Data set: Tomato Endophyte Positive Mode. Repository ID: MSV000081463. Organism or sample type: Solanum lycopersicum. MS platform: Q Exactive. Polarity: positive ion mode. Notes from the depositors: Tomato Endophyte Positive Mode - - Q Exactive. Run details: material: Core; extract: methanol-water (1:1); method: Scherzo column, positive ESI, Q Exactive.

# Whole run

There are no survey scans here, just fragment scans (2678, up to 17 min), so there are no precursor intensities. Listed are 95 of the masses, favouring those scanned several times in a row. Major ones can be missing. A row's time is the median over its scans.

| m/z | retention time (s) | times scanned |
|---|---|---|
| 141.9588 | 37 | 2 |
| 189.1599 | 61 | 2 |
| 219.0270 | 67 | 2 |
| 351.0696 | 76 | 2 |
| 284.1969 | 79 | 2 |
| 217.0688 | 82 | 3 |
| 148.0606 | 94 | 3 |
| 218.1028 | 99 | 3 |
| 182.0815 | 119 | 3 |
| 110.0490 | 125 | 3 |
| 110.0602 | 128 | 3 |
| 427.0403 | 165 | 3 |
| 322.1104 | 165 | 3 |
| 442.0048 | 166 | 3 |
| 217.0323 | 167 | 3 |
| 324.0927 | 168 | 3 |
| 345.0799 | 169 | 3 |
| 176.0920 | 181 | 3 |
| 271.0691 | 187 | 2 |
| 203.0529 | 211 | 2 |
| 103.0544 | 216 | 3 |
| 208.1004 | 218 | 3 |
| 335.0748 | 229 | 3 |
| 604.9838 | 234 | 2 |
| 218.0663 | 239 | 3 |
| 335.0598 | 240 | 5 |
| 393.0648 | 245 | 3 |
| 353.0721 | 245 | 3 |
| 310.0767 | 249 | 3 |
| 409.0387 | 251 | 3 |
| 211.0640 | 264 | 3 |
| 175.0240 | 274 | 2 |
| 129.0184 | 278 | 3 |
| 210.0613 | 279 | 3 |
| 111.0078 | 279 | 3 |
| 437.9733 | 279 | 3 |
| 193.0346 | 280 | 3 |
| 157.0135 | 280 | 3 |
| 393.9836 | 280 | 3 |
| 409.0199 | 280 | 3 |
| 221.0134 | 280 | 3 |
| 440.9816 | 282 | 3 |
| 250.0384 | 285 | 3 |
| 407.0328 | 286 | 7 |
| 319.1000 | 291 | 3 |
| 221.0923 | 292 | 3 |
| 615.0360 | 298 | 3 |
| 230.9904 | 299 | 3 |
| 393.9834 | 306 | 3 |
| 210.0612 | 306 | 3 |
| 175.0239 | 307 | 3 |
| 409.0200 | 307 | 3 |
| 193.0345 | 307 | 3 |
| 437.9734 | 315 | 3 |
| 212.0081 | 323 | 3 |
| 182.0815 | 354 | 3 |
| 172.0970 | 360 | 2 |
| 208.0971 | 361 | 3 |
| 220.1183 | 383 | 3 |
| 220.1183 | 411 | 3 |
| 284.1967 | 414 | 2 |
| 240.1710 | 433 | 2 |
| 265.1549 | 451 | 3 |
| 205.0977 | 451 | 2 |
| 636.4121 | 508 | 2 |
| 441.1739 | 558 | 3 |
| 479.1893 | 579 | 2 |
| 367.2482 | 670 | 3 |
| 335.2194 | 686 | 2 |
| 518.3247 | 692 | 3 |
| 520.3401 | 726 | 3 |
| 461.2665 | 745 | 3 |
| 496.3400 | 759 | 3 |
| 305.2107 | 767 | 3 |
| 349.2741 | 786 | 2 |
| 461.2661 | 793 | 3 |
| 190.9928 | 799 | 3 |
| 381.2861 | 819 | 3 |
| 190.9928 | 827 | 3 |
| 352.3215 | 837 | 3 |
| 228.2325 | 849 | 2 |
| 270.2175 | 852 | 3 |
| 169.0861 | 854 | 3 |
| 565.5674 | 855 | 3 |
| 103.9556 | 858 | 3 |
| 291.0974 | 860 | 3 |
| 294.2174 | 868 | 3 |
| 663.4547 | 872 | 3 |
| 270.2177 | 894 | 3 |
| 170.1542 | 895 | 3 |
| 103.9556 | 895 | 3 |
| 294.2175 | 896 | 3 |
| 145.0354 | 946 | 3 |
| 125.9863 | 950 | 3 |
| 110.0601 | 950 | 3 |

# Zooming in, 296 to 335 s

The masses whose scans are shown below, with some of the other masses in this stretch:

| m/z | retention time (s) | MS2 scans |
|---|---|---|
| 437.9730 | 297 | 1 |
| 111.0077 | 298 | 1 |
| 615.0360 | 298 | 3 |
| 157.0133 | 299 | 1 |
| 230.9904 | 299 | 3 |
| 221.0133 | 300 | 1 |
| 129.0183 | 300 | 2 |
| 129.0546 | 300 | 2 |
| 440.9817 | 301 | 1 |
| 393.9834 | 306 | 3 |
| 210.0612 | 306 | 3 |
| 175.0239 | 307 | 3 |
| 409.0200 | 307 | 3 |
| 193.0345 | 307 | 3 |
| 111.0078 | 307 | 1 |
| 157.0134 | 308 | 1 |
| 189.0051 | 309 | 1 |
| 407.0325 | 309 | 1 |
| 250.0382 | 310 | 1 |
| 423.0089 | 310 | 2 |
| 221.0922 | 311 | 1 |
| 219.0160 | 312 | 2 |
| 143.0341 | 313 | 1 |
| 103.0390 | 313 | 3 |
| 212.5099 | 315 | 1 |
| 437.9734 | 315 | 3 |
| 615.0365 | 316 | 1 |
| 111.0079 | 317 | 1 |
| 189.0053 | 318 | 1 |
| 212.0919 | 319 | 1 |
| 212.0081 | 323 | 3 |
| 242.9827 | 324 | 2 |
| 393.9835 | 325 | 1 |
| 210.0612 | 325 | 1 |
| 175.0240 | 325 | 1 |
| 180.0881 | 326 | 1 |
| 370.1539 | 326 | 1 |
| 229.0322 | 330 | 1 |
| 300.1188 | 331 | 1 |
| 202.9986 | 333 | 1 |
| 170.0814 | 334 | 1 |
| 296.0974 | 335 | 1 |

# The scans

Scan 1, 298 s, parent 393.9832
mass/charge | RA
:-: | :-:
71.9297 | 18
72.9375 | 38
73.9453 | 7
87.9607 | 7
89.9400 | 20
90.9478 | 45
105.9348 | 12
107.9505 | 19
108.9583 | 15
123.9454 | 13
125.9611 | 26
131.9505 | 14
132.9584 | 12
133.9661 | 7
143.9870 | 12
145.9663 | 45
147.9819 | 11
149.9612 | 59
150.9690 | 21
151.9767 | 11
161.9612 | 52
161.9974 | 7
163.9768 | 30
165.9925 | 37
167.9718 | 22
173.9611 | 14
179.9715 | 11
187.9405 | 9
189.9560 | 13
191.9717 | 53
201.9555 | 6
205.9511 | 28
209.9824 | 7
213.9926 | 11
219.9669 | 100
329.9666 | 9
Reads as inorganic or metal-containing ion. (p = 0.80)

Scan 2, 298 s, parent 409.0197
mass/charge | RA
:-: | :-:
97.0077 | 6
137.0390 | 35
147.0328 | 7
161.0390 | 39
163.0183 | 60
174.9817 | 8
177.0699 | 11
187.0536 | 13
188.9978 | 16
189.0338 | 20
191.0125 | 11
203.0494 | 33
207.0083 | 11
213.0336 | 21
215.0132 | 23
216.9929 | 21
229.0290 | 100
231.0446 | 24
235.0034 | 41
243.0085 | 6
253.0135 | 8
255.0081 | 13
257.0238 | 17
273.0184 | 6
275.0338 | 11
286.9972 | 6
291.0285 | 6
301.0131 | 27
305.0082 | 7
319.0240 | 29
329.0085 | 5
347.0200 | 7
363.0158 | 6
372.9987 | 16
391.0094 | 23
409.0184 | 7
Reads as metal adduct ion. (p = 0.76)

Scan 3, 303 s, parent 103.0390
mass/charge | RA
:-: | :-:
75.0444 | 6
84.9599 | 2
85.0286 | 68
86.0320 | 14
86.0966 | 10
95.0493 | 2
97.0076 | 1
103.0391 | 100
Losses from the precursor: H2O to 85.0286. Small ions: 85.0286 C4H5O2+, 75.0444 C3H7O2+.

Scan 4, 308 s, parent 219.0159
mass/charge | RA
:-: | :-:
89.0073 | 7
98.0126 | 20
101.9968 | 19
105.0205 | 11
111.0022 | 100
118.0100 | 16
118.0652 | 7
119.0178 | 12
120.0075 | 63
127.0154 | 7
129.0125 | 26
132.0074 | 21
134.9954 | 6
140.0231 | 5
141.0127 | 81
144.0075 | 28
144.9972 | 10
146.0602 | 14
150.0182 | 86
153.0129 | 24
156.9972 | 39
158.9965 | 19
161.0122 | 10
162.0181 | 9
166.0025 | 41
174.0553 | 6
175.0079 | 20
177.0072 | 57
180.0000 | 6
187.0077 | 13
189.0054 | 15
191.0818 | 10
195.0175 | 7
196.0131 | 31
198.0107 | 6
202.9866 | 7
Losses from the precursor: CH2O to 189.0054.

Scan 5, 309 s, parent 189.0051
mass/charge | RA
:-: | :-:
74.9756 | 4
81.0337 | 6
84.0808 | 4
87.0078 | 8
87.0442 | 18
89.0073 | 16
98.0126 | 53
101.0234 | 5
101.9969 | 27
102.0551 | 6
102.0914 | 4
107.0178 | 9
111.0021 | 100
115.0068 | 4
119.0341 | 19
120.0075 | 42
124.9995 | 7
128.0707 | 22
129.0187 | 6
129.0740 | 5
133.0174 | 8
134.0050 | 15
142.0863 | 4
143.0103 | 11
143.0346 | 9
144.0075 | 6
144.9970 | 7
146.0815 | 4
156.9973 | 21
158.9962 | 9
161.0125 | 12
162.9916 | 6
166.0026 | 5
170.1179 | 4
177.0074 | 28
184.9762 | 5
Small ions: 129.0187 C5H5O4+, 87.0078 C3H3O3+, 81.0337 C5H5O+.

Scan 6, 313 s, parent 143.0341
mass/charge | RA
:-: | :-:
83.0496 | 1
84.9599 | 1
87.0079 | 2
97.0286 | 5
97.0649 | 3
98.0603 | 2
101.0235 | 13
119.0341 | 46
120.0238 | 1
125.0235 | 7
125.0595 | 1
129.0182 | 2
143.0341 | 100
The ion is C6H7O4+.

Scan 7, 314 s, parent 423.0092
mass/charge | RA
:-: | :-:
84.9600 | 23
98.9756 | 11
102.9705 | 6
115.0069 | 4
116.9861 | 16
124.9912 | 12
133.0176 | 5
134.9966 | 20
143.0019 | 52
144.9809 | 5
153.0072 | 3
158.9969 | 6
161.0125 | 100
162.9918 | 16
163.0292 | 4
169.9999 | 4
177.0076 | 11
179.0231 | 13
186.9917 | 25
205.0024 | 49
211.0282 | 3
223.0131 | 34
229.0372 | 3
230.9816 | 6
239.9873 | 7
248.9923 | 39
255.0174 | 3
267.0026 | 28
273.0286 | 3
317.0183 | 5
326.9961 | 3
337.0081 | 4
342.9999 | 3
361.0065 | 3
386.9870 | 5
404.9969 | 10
Reads as metal adduct ion. (p = 0.62)

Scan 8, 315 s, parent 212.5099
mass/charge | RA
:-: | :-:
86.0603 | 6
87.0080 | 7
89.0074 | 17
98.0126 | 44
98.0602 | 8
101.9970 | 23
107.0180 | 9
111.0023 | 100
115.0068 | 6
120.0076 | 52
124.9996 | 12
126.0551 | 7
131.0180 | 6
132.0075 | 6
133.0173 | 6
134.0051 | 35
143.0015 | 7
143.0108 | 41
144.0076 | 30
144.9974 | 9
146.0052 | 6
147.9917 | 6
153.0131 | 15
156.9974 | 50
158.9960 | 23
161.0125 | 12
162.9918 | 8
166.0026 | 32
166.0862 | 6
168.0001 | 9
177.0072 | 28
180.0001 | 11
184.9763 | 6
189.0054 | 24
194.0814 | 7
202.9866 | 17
Unassigned.

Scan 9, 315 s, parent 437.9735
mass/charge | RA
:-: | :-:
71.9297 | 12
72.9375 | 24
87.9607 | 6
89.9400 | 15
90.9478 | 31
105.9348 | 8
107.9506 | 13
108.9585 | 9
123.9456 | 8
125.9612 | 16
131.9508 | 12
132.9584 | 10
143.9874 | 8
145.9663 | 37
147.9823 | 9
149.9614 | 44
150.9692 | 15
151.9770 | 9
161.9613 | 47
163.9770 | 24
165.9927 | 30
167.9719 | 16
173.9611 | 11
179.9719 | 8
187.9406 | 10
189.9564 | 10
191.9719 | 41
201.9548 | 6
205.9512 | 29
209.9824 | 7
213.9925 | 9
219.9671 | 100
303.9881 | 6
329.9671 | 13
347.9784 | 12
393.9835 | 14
Reads as inorganic or metal-containing ion. (p = 0.80)

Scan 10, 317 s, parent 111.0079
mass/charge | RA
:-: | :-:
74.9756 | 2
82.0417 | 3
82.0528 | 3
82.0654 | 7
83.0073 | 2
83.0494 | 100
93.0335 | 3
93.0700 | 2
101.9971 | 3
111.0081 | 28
The ion is C5H3O3+. May be an in-source fragment.

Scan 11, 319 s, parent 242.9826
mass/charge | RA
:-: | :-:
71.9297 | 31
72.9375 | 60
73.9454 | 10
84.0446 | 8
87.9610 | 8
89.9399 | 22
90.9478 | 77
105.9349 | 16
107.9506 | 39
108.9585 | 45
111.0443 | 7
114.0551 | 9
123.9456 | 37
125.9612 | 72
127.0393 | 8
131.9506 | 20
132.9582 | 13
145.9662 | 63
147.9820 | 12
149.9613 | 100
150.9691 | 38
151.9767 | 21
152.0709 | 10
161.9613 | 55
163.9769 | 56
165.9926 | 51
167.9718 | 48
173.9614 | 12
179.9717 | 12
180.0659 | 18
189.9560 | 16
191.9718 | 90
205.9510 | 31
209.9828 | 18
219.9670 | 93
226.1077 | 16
Reads as inorganic or metal-containing ion. (p = 0.80)

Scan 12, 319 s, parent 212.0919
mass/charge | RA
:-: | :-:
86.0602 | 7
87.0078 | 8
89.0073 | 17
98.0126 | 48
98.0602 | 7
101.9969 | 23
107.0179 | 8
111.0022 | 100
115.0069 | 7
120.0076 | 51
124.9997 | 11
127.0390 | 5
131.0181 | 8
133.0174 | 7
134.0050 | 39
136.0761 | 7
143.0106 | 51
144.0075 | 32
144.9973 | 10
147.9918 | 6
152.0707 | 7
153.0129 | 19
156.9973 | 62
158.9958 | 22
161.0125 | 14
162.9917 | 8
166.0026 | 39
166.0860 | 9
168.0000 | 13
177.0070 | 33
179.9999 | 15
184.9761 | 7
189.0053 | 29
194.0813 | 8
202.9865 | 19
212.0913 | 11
The ion is C10H14NO4+. A better scan would help confirm this. Some main peaks are unassigned, so the spectrum may be mixed.

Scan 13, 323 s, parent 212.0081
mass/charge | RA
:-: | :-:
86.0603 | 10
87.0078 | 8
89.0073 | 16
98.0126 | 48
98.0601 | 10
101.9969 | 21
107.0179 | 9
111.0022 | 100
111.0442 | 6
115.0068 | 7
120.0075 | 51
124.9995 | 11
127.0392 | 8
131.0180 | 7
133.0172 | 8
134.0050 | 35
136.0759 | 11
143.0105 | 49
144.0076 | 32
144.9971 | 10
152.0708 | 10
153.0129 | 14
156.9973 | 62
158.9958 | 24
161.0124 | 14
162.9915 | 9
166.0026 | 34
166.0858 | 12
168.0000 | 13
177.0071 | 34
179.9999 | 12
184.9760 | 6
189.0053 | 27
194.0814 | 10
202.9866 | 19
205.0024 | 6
Losses from the precursor: CH2O2 to 166.0026.

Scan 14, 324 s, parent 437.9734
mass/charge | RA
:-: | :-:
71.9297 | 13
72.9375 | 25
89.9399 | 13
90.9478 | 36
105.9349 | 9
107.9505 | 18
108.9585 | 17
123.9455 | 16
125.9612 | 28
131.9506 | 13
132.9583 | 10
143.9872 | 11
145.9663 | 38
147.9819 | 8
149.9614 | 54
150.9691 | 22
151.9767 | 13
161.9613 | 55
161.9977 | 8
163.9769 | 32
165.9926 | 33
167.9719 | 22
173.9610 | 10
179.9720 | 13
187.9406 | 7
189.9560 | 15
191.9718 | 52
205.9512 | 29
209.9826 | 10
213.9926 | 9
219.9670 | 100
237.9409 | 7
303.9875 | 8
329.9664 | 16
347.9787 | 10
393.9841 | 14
Reads as inorganic or metal-containing ion. (p = 0.80)

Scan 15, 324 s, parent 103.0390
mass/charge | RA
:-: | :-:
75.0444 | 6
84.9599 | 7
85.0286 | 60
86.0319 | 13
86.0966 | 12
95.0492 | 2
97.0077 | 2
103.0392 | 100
Losses from the precursor: H2O to 85.0286. Small ions: 85.0286 C4H5O2+, 75.0444 C3H7O2+.

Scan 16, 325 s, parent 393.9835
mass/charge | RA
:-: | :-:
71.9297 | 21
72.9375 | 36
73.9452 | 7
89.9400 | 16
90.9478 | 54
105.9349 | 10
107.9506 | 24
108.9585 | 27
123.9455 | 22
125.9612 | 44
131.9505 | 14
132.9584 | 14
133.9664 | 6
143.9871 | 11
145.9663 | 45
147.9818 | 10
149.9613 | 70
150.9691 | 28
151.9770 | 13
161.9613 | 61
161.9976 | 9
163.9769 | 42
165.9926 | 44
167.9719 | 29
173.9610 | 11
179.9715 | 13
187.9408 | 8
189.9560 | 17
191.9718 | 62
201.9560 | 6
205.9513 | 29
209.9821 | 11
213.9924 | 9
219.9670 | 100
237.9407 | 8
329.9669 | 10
Reads as inorganic or metal-containing ion. (p = 0.80)

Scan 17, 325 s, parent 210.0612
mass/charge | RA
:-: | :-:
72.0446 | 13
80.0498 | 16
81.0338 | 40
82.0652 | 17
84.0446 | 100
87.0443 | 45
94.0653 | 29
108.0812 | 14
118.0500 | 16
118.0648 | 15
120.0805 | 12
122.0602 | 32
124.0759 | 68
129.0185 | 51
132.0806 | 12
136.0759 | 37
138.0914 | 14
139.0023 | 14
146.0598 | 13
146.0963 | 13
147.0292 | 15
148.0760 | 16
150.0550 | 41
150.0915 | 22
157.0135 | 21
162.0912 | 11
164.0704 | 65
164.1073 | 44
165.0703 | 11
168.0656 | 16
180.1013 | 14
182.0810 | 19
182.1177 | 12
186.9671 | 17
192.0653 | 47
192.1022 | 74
The ion is C6H12NO7+.

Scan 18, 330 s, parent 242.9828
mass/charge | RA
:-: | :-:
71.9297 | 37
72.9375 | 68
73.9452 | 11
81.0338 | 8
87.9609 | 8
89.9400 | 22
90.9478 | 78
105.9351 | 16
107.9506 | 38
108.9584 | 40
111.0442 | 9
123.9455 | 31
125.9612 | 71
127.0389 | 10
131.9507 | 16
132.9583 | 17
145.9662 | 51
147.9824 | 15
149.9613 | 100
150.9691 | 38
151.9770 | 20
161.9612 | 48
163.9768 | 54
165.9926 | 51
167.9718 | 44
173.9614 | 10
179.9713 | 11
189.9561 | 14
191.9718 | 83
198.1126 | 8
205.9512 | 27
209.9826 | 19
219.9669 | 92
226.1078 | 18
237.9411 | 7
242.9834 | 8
Reads as inorganic or metal-containing ion. (p = 0.80)

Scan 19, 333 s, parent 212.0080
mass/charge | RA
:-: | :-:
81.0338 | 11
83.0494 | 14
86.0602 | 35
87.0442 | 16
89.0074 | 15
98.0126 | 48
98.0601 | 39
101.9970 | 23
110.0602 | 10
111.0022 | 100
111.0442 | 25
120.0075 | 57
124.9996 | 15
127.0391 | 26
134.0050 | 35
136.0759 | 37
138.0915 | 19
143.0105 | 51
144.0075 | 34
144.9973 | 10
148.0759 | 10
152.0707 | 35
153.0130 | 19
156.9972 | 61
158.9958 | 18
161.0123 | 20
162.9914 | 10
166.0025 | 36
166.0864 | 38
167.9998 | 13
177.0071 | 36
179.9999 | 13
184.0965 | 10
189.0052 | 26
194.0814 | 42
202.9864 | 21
Losses from the precursor: CH2O2 to 166.0025.

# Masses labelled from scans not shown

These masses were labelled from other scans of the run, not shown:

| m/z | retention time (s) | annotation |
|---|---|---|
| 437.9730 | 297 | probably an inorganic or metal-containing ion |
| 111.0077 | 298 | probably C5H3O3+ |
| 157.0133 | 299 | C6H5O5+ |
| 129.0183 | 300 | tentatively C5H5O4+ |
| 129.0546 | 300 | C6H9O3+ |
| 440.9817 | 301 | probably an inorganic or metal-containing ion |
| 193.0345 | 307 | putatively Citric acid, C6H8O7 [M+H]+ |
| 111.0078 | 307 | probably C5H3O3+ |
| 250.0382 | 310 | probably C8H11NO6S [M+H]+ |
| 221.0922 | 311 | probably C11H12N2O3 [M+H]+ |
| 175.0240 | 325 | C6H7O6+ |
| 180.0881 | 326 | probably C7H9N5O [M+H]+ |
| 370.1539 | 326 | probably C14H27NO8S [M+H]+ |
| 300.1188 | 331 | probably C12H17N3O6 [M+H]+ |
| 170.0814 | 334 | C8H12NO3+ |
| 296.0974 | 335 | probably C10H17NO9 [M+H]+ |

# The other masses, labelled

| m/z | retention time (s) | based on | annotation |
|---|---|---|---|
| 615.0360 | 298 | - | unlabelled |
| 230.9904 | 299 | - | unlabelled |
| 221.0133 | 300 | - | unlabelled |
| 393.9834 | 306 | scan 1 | probably an inorganic or metal-containing ion |
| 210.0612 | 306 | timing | probably [M+NH4]+ of the molecule that gives 193.0345 (putatively Citric acid) |
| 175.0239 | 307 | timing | probably [M+H-H2O]+ of the molecule that gives 193.0345 (putatively Citric acid) |
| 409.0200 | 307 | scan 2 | probably a metal adduct ion |
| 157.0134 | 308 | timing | probably [M+H-2H2O]+ of the molecule that gives 193.0345 (putatively Citric acid) |
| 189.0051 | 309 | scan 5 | unlabelled |
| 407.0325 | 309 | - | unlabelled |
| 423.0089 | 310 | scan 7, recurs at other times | probably a metal adduct ion (perhaps background, or a peak's tail) |
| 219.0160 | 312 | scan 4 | unlabelled |
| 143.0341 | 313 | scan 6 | probably C6H7O4+ |
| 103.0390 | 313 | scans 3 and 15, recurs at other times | unlabelled (perhaps background, or a peak's tail) |
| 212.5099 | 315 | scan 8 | unlabelled |
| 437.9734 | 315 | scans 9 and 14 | probably an inorganic or metal-containing ion |
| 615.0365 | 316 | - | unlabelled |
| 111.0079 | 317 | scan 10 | probably C5H3O3+ |
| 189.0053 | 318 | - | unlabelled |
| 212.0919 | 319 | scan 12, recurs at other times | probably C10H14NO4+ (the spectrum may be mixed) (perhaps background, or a peak's tail) |
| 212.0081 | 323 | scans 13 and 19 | unlabelled |
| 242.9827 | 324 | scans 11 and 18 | probably an inorganic or metal-containing ion |
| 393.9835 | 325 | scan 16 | probably an inorganic or metal-containing ion |
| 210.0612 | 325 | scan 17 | probably C6H12NO7+ |
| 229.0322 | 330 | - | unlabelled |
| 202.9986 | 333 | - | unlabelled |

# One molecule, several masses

- At 307 s, 4 masses probably come from one molecule, putatively Citric acid (C6H8O7): 193.0345 [M+H]+, 210.0612 [M+NH4]+, 175.0239 [M+H-H2O]+ and 157.0134 [M+H-2H2O]+.